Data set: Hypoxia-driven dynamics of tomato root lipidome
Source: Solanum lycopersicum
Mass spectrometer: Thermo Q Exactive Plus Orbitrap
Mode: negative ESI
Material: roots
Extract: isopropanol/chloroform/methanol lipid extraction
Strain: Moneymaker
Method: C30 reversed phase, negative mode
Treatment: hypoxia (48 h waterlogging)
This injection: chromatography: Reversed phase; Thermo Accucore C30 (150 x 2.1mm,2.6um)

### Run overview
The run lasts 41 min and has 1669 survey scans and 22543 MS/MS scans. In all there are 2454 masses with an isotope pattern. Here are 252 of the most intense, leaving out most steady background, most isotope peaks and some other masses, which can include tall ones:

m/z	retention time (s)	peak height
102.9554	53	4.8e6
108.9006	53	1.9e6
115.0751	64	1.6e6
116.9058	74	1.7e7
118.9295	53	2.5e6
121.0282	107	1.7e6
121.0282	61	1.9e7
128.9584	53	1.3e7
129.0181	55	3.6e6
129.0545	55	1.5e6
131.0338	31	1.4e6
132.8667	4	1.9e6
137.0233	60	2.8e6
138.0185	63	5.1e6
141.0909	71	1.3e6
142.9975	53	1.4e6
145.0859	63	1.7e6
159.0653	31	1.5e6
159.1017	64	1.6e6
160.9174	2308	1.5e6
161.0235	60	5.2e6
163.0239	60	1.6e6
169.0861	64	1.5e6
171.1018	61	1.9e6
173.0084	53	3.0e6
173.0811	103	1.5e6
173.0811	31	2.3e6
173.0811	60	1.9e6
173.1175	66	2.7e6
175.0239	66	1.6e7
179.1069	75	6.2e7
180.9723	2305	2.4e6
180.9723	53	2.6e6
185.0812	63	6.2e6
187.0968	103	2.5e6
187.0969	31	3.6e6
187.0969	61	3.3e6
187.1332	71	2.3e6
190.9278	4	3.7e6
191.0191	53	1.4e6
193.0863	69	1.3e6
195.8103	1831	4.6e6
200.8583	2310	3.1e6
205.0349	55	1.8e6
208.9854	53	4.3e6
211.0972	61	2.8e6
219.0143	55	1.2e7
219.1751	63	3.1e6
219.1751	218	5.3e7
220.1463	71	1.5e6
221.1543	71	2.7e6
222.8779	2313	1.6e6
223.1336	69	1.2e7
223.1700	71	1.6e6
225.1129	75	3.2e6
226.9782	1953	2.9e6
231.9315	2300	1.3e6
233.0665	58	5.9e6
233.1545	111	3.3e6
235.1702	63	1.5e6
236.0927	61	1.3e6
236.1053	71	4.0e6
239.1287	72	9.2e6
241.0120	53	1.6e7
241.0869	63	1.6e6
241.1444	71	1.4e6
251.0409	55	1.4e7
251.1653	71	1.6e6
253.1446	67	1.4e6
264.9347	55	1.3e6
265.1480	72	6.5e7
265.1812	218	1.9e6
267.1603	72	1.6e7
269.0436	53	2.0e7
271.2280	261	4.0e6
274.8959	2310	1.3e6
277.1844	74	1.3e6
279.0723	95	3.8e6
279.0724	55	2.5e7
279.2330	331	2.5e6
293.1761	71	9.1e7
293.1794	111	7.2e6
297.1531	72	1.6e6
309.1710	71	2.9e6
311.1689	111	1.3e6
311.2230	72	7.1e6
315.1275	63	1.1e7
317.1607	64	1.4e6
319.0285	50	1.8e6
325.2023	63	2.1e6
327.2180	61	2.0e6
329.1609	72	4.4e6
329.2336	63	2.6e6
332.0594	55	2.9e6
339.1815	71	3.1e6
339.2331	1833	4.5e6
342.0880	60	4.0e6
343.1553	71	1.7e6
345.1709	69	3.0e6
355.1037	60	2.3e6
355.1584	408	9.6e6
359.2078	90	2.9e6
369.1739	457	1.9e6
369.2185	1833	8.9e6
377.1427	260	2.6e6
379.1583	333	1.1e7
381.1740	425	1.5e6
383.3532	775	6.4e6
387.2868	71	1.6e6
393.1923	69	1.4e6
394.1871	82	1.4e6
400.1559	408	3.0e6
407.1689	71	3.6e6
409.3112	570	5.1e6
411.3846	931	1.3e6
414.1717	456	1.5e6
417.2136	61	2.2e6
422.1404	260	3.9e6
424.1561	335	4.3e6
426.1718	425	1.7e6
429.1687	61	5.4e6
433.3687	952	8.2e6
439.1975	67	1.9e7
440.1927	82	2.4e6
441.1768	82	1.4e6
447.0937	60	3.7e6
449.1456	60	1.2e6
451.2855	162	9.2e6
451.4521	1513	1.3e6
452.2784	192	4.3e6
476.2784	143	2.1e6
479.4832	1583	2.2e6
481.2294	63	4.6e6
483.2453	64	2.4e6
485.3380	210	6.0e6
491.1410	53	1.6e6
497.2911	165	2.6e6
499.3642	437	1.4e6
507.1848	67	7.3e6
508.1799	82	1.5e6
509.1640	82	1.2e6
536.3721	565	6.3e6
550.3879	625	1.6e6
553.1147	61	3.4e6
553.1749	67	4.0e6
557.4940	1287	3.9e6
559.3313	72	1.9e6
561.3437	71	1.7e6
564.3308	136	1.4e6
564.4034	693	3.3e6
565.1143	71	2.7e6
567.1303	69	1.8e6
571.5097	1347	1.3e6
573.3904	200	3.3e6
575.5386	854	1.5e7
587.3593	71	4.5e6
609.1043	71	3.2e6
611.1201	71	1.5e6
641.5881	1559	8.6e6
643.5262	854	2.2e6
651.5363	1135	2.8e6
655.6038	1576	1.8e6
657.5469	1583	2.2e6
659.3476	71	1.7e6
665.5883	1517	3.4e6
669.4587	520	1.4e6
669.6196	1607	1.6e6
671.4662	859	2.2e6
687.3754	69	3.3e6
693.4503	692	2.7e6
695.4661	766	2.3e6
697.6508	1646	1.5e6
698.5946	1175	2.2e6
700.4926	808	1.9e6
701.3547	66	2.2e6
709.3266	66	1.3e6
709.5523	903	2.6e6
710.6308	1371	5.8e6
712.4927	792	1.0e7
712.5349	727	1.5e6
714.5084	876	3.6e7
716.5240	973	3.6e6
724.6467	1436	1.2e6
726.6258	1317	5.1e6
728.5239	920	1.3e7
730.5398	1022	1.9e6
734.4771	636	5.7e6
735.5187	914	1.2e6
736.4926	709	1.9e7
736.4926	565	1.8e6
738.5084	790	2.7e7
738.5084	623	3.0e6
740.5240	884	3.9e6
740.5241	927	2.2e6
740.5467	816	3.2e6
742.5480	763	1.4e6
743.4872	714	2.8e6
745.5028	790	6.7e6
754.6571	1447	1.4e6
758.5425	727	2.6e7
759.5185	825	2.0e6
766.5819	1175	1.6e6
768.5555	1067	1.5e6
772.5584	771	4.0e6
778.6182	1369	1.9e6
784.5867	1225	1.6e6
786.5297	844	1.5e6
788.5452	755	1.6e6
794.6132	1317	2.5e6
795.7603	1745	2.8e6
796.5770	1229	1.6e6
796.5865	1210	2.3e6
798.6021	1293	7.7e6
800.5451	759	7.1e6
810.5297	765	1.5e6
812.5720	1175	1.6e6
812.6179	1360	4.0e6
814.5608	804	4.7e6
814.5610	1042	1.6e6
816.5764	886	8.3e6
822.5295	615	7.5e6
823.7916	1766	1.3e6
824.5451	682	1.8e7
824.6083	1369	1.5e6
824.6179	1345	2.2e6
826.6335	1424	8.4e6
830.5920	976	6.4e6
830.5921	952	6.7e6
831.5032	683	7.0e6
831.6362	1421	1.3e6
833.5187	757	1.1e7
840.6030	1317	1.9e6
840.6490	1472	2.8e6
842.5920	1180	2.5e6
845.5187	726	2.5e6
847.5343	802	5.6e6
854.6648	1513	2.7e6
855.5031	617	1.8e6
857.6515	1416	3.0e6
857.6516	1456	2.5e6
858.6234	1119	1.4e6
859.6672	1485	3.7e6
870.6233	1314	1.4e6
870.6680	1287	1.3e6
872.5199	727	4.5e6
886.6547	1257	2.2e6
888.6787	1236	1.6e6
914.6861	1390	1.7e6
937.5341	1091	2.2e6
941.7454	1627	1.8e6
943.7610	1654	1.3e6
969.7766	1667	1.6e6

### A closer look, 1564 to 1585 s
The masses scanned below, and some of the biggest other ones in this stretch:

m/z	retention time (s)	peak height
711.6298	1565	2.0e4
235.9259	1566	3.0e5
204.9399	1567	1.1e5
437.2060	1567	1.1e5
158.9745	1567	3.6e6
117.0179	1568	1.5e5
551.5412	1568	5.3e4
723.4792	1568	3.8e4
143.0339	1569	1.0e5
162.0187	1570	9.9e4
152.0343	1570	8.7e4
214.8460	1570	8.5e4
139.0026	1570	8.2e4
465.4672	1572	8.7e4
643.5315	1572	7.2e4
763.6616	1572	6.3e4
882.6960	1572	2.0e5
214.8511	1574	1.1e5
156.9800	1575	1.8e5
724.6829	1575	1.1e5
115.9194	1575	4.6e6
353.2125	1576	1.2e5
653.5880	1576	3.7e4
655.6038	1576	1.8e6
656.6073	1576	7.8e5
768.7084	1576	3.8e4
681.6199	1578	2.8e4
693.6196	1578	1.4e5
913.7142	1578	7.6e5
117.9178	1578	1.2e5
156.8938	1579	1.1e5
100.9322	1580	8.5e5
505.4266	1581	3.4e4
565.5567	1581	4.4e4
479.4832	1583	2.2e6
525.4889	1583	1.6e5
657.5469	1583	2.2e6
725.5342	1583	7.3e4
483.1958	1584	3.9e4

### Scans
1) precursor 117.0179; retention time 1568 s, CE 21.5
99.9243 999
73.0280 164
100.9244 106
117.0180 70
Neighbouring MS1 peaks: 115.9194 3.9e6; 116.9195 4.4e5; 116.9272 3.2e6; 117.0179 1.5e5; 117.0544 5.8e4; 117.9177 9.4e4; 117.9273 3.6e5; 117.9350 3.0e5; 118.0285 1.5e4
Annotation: Reads as inorganic or metal-containing ion. Confidence 0.80. The spectrum may be mixed.

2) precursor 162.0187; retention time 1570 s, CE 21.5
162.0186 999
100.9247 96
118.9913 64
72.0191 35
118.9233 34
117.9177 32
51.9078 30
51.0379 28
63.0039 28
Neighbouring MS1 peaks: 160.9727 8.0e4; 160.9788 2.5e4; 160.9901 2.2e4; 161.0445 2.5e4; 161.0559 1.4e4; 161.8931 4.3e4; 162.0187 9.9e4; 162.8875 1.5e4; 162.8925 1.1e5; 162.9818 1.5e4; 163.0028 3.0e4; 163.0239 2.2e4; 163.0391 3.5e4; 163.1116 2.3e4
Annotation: Reads as inorganic or metal-containing ion. Confidence 0.80.

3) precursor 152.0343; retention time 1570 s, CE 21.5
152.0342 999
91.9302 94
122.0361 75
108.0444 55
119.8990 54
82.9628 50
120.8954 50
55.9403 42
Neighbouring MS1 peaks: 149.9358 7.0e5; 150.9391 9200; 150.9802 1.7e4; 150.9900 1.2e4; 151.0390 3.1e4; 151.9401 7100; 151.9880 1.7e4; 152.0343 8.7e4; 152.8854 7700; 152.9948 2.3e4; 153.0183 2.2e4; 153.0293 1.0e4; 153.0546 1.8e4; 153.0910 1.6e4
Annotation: Reads as inorganic or metal-containing ion. This scan alone may not settle the call. Confidence 0.78.

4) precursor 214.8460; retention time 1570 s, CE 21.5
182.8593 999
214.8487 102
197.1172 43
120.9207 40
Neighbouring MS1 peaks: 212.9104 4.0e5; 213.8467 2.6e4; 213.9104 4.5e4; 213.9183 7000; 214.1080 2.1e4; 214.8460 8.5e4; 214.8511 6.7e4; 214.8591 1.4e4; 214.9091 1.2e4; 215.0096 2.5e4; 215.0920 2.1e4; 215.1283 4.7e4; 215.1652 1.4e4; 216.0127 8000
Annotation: Reads as inorganic or metal-containing ion. This scan alone may not settle the call. Confidence 0.78. The spectrum may be mixed.

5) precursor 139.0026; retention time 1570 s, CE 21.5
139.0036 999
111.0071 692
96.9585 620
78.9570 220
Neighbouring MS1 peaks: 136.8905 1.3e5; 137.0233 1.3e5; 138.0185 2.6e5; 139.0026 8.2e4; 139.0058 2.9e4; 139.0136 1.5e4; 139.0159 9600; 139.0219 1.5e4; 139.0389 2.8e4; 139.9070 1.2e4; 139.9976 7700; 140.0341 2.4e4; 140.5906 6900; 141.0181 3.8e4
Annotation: Likely formula C6H4O4 ([M-H]-, ion C6H3O4-). The spectrum may be mixed.

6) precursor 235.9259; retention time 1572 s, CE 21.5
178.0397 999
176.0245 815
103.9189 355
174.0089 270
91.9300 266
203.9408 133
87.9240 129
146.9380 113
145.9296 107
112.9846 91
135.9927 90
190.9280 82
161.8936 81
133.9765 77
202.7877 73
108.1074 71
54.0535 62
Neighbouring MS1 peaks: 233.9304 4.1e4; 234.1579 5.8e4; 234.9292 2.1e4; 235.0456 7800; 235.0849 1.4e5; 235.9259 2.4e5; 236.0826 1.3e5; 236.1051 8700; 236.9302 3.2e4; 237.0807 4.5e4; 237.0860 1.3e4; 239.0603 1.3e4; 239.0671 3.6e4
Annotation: Reads as inorganic or metal-containing ion. Confidence 0.80.

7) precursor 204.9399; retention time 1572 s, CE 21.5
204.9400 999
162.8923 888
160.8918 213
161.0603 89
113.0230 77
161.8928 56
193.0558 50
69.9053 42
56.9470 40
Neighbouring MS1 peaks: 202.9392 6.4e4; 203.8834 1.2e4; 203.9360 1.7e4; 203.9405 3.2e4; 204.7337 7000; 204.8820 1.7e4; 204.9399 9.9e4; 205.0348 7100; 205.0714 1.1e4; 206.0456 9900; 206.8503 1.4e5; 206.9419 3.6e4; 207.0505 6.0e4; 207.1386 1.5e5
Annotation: Reads as inorganic or metal-containing ion. This scan alone may not settle the call. Confidence 0.78.

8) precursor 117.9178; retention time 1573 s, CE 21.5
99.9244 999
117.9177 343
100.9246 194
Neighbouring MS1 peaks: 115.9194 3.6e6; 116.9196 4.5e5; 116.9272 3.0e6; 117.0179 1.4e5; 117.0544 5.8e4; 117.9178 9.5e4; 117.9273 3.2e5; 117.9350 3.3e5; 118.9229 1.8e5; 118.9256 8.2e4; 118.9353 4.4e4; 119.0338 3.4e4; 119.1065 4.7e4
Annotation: Reads as inorganic or metal-containing ion. This scan alone may not settle the call. Confidence 0.78. The spectrum may be mixed.

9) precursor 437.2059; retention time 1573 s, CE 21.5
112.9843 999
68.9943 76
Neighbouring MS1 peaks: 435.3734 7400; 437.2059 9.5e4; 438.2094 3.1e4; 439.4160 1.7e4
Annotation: Tentative composition C23H30N2NaO5-. This ion alone may not settle the call.

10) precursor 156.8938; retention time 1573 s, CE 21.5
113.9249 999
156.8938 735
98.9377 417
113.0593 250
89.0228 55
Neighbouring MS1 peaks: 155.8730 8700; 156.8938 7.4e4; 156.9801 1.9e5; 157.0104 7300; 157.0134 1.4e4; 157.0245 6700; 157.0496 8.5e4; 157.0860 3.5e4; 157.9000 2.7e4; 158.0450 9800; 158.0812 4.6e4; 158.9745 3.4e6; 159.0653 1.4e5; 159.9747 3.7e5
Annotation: Reads as inorganic or metal-containing ion. Confidence 0.80. The spectrum may be mixed.

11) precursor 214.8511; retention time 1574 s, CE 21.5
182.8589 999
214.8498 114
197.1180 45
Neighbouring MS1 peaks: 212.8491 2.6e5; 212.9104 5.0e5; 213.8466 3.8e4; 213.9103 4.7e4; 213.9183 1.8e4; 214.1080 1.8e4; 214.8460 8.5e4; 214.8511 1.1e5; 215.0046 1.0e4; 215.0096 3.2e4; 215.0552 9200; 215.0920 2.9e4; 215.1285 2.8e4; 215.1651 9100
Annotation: Reads as inorganic or metal-containing ion. Confidence 0.80. The spectrum may be mixed.

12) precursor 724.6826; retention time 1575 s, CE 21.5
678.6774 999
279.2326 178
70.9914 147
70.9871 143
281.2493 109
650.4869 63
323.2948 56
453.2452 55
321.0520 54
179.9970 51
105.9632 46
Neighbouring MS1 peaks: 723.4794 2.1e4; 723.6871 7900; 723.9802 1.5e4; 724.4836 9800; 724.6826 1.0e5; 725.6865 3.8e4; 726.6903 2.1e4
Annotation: The ion is C45H90NO5-. Confidence 0.97. Class: Sphingolipids.
Annotated peaks:
279.2326: C18H31O2-
281.2493: C18H33O2-
323.2948: C21H39O2-
678.6774: C44H88NO3- (loss of CH2O2)

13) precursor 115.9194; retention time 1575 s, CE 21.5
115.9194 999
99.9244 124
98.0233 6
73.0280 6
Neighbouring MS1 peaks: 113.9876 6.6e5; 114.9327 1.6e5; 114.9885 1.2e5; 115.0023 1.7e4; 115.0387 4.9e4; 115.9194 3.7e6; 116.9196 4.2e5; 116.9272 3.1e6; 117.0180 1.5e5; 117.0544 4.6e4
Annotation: Reads as inorganic or metal-containing ion. Confidence 0.80.

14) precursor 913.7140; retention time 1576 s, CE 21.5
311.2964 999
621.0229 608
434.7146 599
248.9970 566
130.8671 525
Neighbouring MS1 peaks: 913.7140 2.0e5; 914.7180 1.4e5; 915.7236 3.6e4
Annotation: [M+HCOO]- of C55H96O7; a weak lead is CCCCCCCCCCCCCCCCCCCC(=O)OCC1OC(OC2CCC3(C)C(=CCC4C3CCC3(C)C(C(C)C=CC(CC)C(C)C)CCC43)C2)C(O)C(O)C1O or something close to it. Much of the strong signal is not assigned to this ion.

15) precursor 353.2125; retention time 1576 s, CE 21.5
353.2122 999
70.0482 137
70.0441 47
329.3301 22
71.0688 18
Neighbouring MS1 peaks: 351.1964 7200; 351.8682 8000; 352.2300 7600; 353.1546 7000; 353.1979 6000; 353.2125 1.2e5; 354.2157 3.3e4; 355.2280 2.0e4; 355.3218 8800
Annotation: Tentative composition C23H29O3-. This scan alone may not settle the call.

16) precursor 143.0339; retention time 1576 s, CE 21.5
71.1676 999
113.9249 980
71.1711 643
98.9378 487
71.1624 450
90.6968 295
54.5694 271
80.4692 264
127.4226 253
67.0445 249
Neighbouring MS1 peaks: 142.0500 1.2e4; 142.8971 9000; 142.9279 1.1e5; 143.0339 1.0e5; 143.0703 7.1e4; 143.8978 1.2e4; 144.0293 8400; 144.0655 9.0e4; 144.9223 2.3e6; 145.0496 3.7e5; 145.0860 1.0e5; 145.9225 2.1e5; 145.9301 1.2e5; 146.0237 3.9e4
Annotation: Reads as inorganic or metal-containing ion. This scan alone may not settle the call. Confidence 0.78. The spectrum may be mixed.

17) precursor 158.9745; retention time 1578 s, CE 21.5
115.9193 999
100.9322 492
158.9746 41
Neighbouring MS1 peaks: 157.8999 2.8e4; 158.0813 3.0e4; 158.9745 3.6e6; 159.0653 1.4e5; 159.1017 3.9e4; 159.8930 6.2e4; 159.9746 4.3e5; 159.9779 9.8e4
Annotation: Reads as inorganic or metal-containing ion. Confidence 0.80.

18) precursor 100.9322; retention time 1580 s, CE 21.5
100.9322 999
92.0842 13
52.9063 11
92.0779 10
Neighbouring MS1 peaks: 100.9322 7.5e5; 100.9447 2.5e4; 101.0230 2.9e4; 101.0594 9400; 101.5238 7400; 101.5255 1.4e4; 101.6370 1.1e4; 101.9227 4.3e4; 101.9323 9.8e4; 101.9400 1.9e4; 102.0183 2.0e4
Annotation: Reads as inorganic or metal-containing ion. This scan alone may not settle the call. Confidence 0.78.

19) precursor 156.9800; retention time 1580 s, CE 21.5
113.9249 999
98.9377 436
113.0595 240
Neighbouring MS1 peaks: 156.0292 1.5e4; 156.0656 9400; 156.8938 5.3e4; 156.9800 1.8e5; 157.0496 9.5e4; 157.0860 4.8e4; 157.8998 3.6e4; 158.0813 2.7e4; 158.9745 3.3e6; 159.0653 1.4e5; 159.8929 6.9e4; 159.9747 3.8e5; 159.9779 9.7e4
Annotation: Reads as inorganic or metal-containing ion. Confidence 0.80. The spectrum may be mixed.

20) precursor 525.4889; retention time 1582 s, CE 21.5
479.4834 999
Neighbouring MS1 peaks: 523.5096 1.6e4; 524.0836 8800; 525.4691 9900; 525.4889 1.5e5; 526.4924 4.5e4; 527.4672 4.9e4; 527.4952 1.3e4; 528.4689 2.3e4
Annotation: The ion is C33H65O4-. Confidence 0.99.
Annotated peaks:
479.4834: C32H63O2- (loss of CH2O2)

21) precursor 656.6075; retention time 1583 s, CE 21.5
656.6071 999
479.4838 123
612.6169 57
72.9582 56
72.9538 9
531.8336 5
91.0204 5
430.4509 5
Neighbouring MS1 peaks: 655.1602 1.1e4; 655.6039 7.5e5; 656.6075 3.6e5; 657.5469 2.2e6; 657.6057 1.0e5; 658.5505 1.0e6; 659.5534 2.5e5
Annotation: Reads as inorganic or metal-containing ion. Confidence 0.80.

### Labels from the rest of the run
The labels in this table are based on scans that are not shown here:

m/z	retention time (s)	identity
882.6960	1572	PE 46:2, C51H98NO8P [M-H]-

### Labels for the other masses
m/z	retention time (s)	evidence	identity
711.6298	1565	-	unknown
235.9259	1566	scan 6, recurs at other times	probably an inorganic or metal-containing ion (perhaps background, or a peak's tail)
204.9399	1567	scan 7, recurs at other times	probably an inorganic or metal-containing ion (perhaps background, or a peak's tail)
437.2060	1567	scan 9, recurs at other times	tentatively C23H30N2NaO5- (perhaps background, or a peak's tail)
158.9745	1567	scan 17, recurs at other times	probably an inorganic or metal-containing ion (perhaps background, or a peak's tail)
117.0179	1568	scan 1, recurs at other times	probably an inorganic or metal-containing ion (perhaps background, or a peak's tail)
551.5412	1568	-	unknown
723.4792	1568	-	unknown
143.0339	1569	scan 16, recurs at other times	probably an inorganic or metal-containing ion (perhaps background, or a peak's tail)
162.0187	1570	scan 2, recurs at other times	probably an inorganic or metal-containing ion (perhaps background, or a peak's tail)
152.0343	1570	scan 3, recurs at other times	probably an inorganic or metal-containing ion (perhaps background, or a peak's tail)
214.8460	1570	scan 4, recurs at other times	probably an inorganic or metal-containing ion (perhaps background, or a peak's tail)
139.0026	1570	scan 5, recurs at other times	probably C6H4O4 [M-H]- (the spectrum may be mixed) (perhaps background, or a peak's tail)
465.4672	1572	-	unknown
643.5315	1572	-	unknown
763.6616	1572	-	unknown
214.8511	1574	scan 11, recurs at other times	probably an inorganic or metal-containing ion (perhaps background, or a peak's tail)
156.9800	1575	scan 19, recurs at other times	probably an inorganic or metal-containing ion (perhaps background, or a peak's tail)
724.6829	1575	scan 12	C45H90NO5-
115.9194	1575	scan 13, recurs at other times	probably an inorganic or metal-containing ion (perhaps background, or a peak's tail)
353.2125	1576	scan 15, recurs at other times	tentatively C23H29O3- (perhaps background, or a peak's tail)
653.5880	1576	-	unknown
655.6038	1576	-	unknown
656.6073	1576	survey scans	probably an isotope peak of 655.6038
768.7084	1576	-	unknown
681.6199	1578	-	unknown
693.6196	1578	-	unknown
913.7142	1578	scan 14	tentatively CCCCCCCCCCCCCCCCCCCC(=O)OCC1OC(OC2CCC3(C)C(=CCC4C3CCC3(C)C(C(C)C=CC(CC)C(C)C)CCC43)C2)C(O)C(O)C1O or an isomer, C55H96O7 [M+HCOO]- (the spectrum may be mixed)
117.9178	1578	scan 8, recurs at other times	probably an inorganic or metal-containing ion (perhaps background, or a peak's tail)
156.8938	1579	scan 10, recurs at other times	probably an inorganic or metal-containing ion (perhaps background, or a peak's tail)
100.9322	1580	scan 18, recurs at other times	probably an inorganic or metal-containing ion (perhaps background, or a peak's tail)
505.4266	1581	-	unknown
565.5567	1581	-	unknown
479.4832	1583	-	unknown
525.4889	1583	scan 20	C33H65O4-
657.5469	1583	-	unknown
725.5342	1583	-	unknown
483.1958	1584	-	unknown